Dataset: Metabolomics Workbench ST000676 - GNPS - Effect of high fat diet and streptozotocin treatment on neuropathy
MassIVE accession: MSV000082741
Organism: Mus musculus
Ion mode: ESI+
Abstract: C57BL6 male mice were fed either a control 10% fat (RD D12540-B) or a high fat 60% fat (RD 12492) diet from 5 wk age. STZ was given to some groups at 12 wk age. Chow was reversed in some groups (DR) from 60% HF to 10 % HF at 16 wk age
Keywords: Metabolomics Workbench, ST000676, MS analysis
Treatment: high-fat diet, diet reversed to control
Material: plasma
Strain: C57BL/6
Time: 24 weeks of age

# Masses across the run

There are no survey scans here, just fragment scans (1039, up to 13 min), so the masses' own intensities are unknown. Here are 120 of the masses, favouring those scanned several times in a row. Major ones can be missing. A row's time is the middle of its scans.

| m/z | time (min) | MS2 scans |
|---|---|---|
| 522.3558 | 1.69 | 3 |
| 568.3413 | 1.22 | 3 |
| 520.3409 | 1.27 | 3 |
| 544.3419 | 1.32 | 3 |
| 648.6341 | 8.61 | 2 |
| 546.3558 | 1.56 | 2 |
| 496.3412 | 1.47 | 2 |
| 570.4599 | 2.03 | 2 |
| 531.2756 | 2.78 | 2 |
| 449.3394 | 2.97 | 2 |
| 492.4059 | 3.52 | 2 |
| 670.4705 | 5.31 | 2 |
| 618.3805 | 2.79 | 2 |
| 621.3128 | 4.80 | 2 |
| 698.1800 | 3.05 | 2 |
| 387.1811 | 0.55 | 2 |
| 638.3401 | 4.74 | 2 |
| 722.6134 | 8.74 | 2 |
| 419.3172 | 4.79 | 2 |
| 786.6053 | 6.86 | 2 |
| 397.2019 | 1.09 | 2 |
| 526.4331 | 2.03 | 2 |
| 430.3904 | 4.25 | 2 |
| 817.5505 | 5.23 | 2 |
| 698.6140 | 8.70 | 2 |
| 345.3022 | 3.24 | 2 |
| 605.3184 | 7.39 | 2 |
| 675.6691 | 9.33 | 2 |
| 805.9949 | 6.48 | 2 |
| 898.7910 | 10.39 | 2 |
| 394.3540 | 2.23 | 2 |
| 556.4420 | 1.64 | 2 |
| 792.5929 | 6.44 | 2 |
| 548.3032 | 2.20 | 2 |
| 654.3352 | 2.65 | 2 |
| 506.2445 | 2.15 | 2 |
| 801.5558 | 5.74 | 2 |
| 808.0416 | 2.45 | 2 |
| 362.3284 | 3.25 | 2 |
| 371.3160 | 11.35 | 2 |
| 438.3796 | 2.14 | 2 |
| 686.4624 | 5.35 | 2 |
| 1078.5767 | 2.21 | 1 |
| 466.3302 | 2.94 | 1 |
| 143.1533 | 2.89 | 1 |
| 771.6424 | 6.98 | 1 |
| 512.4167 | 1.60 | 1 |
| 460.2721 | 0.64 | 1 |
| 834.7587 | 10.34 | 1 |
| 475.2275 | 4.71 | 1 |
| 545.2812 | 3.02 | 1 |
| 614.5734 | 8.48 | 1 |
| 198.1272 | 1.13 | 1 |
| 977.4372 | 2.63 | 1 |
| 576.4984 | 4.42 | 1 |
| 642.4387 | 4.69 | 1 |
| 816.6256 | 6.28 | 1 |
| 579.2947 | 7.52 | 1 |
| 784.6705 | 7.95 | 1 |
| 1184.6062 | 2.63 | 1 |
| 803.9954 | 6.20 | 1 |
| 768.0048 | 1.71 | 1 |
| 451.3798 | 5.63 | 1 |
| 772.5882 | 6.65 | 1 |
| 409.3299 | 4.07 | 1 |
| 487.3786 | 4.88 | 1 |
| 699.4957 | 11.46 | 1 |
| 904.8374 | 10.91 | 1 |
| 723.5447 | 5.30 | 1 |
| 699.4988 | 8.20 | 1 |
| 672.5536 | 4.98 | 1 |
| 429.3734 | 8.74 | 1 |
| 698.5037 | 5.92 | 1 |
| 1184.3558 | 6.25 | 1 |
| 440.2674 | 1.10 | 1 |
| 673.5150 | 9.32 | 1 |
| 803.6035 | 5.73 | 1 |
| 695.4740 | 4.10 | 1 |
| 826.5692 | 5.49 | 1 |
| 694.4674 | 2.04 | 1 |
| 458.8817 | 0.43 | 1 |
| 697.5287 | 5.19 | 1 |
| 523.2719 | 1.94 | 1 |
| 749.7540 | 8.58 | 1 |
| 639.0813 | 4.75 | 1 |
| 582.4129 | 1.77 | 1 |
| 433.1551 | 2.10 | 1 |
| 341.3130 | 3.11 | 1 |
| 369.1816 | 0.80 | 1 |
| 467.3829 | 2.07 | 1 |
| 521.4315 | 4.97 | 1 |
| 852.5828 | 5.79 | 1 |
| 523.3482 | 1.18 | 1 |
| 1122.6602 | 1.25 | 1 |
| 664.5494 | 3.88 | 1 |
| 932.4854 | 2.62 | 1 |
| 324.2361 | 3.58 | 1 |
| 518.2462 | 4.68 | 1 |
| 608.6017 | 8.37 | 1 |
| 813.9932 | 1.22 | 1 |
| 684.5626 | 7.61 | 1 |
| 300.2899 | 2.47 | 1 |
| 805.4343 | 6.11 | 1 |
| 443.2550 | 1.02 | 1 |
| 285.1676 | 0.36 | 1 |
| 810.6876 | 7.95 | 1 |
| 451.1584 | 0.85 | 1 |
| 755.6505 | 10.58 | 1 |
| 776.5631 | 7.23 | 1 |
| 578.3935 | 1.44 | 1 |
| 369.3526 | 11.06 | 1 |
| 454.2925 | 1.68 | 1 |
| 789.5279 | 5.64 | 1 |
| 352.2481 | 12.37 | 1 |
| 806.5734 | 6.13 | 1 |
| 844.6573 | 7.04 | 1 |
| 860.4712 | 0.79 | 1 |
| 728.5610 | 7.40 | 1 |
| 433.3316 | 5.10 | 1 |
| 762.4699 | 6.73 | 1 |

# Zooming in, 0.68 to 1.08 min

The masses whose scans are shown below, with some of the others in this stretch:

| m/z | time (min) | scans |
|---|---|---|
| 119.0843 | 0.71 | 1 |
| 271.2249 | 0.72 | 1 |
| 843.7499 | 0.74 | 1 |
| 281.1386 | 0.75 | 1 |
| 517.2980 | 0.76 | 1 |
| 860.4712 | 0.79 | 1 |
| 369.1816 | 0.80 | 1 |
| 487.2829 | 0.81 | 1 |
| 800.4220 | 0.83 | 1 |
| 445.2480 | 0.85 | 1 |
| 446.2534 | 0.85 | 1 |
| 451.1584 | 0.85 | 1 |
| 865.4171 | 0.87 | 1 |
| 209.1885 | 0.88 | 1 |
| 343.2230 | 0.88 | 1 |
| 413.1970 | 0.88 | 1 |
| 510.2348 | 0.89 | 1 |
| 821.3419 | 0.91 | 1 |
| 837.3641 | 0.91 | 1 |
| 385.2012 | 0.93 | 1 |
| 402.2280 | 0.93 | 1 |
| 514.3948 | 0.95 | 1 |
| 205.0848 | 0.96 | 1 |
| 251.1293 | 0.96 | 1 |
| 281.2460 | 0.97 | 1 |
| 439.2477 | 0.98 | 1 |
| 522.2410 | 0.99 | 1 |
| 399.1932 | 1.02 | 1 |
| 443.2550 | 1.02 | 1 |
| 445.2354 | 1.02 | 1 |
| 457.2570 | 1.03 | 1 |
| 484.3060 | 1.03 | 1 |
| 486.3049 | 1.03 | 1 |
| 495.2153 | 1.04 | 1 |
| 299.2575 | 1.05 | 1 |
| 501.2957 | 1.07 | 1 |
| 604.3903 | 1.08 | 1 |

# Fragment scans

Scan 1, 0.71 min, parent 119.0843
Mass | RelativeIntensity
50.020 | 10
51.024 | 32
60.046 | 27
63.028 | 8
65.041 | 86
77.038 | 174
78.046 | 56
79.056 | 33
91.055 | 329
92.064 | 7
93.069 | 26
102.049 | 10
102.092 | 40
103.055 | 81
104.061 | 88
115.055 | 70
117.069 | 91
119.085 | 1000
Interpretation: Low-mass fragments fit 103.055 C8H7+, 91.055 C7H7+, 77.038 C6H5+, 60.046 C2H6NO+. Possible markers: 91.055 (benzyl or tropylium). Formula: undetermined. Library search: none.

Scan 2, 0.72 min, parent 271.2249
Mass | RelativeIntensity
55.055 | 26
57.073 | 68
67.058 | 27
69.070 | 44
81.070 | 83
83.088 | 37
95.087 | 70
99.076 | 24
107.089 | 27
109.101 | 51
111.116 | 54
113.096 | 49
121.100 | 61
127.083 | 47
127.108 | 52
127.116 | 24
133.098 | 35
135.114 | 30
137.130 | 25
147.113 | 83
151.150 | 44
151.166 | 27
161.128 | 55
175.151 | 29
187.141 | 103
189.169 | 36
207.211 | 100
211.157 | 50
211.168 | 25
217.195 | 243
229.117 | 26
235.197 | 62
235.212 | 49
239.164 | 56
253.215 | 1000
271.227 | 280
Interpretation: Low-mass fragments fit 111.116 C8H15+, 109.101 C8H13+, 81.070 C6H9+. Formula: undetermined. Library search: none.

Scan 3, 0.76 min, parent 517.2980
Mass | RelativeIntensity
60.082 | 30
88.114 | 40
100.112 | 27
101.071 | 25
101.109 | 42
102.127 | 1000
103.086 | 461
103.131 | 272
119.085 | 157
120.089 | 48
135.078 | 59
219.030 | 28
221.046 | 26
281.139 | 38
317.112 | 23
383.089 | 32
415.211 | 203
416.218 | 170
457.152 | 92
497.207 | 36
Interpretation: Low-mass fragments fit 119.085 C9H11+, 103.086 C4H11N2O+, 102.127 C6H16N+. Formula: undetermined. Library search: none.

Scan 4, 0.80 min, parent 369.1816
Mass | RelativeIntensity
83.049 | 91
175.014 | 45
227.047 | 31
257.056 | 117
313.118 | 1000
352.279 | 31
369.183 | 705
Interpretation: Ion formula probably C21H25N2O4+.
Assigned peaks:
369.183: precursor
313.118: C17H17N2O4+ loss of C4H8
257.056: C13H9N2O4+
83.049: C5H7O+

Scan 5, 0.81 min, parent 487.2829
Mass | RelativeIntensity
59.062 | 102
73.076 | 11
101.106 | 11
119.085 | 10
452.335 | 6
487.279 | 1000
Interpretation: Low-mass fragments fit 101.106 C5H13N2+, 73.076 C3H9N2+. Formula: undetermined. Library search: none.

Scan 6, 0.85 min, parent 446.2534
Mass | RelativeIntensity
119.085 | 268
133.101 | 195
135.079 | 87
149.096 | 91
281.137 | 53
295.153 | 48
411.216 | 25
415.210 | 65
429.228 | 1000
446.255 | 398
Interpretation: Low-mass fragments fit 133.101 C10H13+. Candidate ion formulas, none certain: C25H36NO6+, score 0.22. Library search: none.

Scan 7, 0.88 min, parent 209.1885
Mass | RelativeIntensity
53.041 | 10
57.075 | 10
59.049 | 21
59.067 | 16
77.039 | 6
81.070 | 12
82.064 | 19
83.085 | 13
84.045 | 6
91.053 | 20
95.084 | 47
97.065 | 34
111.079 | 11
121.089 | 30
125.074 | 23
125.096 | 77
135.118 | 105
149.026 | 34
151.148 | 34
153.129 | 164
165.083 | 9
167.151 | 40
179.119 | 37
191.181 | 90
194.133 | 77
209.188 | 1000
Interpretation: Low-mass fragments fit 151.148 C11H19+, 135.118 C10H15+, 83.085 C6H11+, 81.070 C6H9+, 59.049 C3H7O+. Formula: undetermined. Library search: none.

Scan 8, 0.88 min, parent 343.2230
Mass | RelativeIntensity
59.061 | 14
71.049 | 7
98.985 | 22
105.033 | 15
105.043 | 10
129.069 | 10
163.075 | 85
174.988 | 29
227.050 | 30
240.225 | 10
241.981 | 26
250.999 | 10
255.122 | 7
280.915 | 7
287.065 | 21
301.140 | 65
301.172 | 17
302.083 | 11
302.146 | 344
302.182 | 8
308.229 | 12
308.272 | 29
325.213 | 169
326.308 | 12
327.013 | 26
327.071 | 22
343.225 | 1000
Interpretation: Ion formula probably C20H32NaO3+. This scan alone may not settle the call.

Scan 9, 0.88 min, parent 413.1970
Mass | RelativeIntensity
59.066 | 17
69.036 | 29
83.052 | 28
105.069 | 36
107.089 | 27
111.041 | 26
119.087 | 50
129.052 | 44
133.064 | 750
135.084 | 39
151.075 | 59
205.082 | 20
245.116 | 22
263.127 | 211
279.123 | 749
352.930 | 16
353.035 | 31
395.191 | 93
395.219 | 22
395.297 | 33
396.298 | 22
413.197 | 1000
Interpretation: C24H29O6+; most likely C24H28O6 as [M+H]+. No structure assigned.
Assigned peaks:
413.197: precursor
279.123: C15H19O5+
263.127: C15H19O4+
151.075: C9H11O2+
133.064: C9H9O+
119.087: C9H11+
105.069: C8H9+

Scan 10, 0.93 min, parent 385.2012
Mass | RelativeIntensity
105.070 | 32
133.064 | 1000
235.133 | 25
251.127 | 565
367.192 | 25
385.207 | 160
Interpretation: C23H29O5+; most likely C23H28O5 as [M+H]+. No structure assigned.
Assigned peaks:
251.127: C14H19O4+
133.064: C9H9O+

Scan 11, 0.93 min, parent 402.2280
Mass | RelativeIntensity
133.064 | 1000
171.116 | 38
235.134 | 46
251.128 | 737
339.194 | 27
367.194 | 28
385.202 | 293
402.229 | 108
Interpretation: Comes out with scan 10, and the two masses fit one molecule, C23H28O5, as [M+H]+ there and [M+NH4]+ here. So this ion is probably C23H32NO5+.
Assigned peaks:
402.229: precursor
385.202: C23H29O5+ loss of NH3
251.128: C14H19O4+
235.134: C14H19O3+
133.064: C9H9O+

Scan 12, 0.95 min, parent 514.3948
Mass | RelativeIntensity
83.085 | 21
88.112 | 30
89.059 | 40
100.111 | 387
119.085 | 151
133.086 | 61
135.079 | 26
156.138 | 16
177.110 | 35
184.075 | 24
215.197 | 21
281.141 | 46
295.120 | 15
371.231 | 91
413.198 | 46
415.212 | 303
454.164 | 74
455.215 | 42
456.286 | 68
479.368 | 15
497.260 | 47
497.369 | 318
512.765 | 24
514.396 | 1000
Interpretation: Ion formula probably C25H56NO9+. This scan alone may not settle the call.
Assigned peaks:
514.396: precursor
497.369: C25H53O9+ loss of NH3
156.138: C9H18NO+
135.079: C9H11O+
133.086: C6H13O3+
119.085: C9H11+
89.059: C4H9O2+
83.085: C6H11+

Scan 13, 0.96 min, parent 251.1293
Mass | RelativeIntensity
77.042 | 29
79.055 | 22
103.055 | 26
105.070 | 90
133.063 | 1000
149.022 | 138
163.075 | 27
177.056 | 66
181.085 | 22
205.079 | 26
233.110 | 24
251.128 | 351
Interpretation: C14H19O4+; most likely C14H18O4 as [M+H]+. No structure assigned. This scan alone may not settle the call.
Candidates for C14H18O4 [M+H]+, with the chance of each:
2-methylpropanoyloxymethyl 4-ethylbenzoate, CCc1ccc(C(=O)OCOC(=O)C(C)C)cc1, p=13%
not listed, p=87%
Assigned peaks:
251.128: precursor
133.063: C9H9O+
105.070: C8H9+

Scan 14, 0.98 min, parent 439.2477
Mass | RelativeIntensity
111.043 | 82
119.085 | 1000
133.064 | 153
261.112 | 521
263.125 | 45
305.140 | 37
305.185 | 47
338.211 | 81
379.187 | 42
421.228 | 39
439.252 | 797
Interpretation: Ion formula probably C27H35O5+.
Assigned peaks:
439.252: precursor
379.187: C24H27O4+ loss of C3H8O
263.125: C15H19O4+
261.112: C15H17O4+
133.064: C9H9O+
119.085: C9H11+
111.043: C6H7O2+

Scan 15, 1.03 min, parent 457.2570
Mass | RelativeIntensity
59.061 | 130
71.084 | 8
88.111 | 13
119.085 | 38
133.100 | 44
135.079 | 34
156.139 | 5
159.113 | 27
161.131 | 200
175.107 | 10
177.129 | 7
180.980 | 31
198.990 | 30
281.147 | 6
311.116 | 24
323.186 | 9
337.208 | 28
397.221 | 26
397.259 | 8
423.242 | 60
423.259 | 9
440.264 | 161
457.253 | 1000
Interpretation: Low-mass fragments fit 88.111 C5H14N+, 59.061 C2H7N2+. Formula: undetermined. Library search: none.

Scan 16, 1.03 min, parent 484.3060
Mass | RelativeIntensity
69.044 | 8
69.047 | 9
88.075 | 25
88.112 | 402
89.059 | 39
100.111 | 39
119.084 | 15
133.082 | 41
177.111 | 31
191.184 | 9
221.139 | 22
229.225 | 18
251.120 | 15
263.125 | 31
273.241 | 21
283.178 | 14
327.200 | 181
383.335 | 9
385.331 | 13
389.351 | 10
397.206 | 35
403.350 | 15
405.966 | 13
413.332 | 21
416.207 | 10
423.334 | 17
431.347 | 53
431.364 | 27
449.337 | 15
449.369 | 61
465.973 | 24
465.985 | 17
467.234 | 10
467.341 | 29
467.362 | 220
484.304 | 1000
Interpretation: Low-mass fragments fit 100.111 C6H14N+, 89.059 C4H9O2+, 88.112 C5H14N+, 88.075 C4H10NO+. Formula: undetermined. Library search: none.

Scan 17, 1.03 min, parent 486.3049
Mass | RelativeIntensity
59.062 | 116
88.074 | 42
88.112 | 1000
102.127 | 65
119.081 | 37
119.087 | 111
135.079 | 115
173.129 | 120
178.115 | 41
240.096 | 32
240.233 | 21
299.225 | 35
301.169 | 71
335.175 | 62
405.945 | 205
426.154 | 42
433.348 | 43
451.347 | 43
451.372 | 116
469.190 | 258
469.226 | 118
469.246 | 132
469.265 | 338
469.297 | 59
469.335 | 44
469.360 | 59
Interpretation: Low-mass fragments fit 102.127 C6H16N+, 88.112 C5H14N+. Formula: undetermined. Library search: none.

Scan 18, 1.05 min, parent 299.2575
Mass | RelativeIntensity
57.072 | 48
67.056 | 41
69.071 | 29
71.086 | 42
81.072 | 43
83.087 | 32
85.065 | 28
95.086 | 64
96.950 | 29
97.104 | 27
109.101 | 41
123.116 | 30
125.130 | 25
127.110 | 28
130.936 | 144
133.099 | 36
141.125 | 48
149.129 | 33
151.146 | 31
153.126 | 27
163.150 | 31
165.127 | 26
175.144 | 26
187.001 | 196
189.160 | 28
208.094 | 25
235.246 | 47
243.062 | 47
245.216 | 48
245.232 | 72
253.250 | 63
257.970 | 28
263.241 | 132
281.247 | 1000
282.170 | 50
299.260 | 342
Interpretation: C18H35O3+; most likely C18H34O3 as [M+H]+. No structure assigned. This scan alone may not settle the call.
Candidates for C18H34O3 [M+H]+, with the chance of each:
10-Oxooctadecanoic acid, CCCCCCCCC(=O)CCCCCCCCC(=O)O, p=10%
12-Oxooctadecanoic acid, CCCCCCC(=O)CCCCCCCCCCC(=O)O, p=6%
4-Oxooctadecanoic acid, CCCCCCCCCCCCCCC(=O)CCC(=O)O, p=3%
not listed, p=81%
Assigned peaks:
299.260: precursor
281.247: C18H33O2+ loss of H2O
109.101: C8H13+
95.086: C7H11+
71.086: C5H11+

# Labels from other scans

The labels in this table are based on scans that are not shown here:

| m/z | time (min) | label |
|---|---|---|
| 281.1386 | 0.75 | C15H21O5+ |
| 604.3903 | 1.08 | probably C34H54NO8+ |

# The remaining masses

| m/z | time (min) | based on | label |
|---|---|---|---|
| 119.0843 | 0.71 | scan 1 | unassigned |
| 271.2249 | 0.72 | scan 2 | unassigned |
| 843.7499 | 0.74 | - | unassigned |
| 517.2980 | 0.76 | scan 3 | unassigned |
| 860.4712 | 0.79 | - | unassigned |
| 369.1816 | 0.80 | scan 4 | tentatively C21H25N2O4+ |
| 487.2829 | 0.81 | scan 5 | unassigned |
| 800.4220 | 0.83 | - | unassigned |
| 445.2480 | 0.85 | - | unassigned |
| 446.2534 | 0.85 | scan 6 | unassigned |
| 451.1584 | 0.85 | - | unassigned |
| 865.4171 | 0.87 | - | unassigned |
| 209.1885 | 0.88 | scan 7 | unassigned |
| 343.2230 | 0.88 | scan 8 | tentatively C20H32NaO3+ |
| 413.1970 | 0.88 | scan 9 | probably C24H28O6 [M+H]+ |
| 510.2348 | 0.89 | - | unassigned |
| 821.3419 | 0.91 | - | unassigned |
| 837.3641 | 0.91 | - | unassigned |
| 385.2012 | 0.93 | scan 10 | probably C23H28O5 [M+H]+ |
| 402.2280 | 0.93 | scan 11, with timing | probably [M+NH4]+ of the molecule that gives 385.2012 (C23H28O5) |
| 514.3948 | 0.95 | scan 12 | tentatively C25H56NO9+ |
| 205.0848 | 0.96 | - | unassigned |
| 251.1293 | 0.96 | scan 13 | probably C14H18O4 [M+H]+ |
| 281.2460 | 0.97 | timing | probably [M+H-H2O]+ of the molecule that gives 299.2575 (C18H34O3) |
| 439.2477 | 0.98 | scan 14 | tentatively C27H35O5+ |
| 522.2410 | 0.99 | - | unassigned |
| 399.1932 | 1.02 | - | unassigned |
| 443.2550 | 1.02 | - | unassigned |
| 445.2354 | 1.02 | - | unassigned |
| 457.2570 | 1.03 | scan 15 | unassigned |
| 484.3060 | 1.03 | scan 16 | unassigned |
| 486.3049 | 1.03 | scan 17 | unassigned |
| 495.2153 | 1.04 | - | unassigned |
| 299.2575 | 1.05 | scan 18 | probably C18H34O3 [M+H]+ |
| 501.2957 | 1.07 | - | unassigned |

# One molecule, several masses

- At 0.93 min, 2 masses probably come from one molecule, C23H28O5: 385.2012 [M+H]+ and 402.2280 [M+NH4]+.
- At 1.05 min, 2 masses probably come from one molecule, C18H34O3: 299.2575 [M+H]+ and 281.2460 [M+H-H2O]+.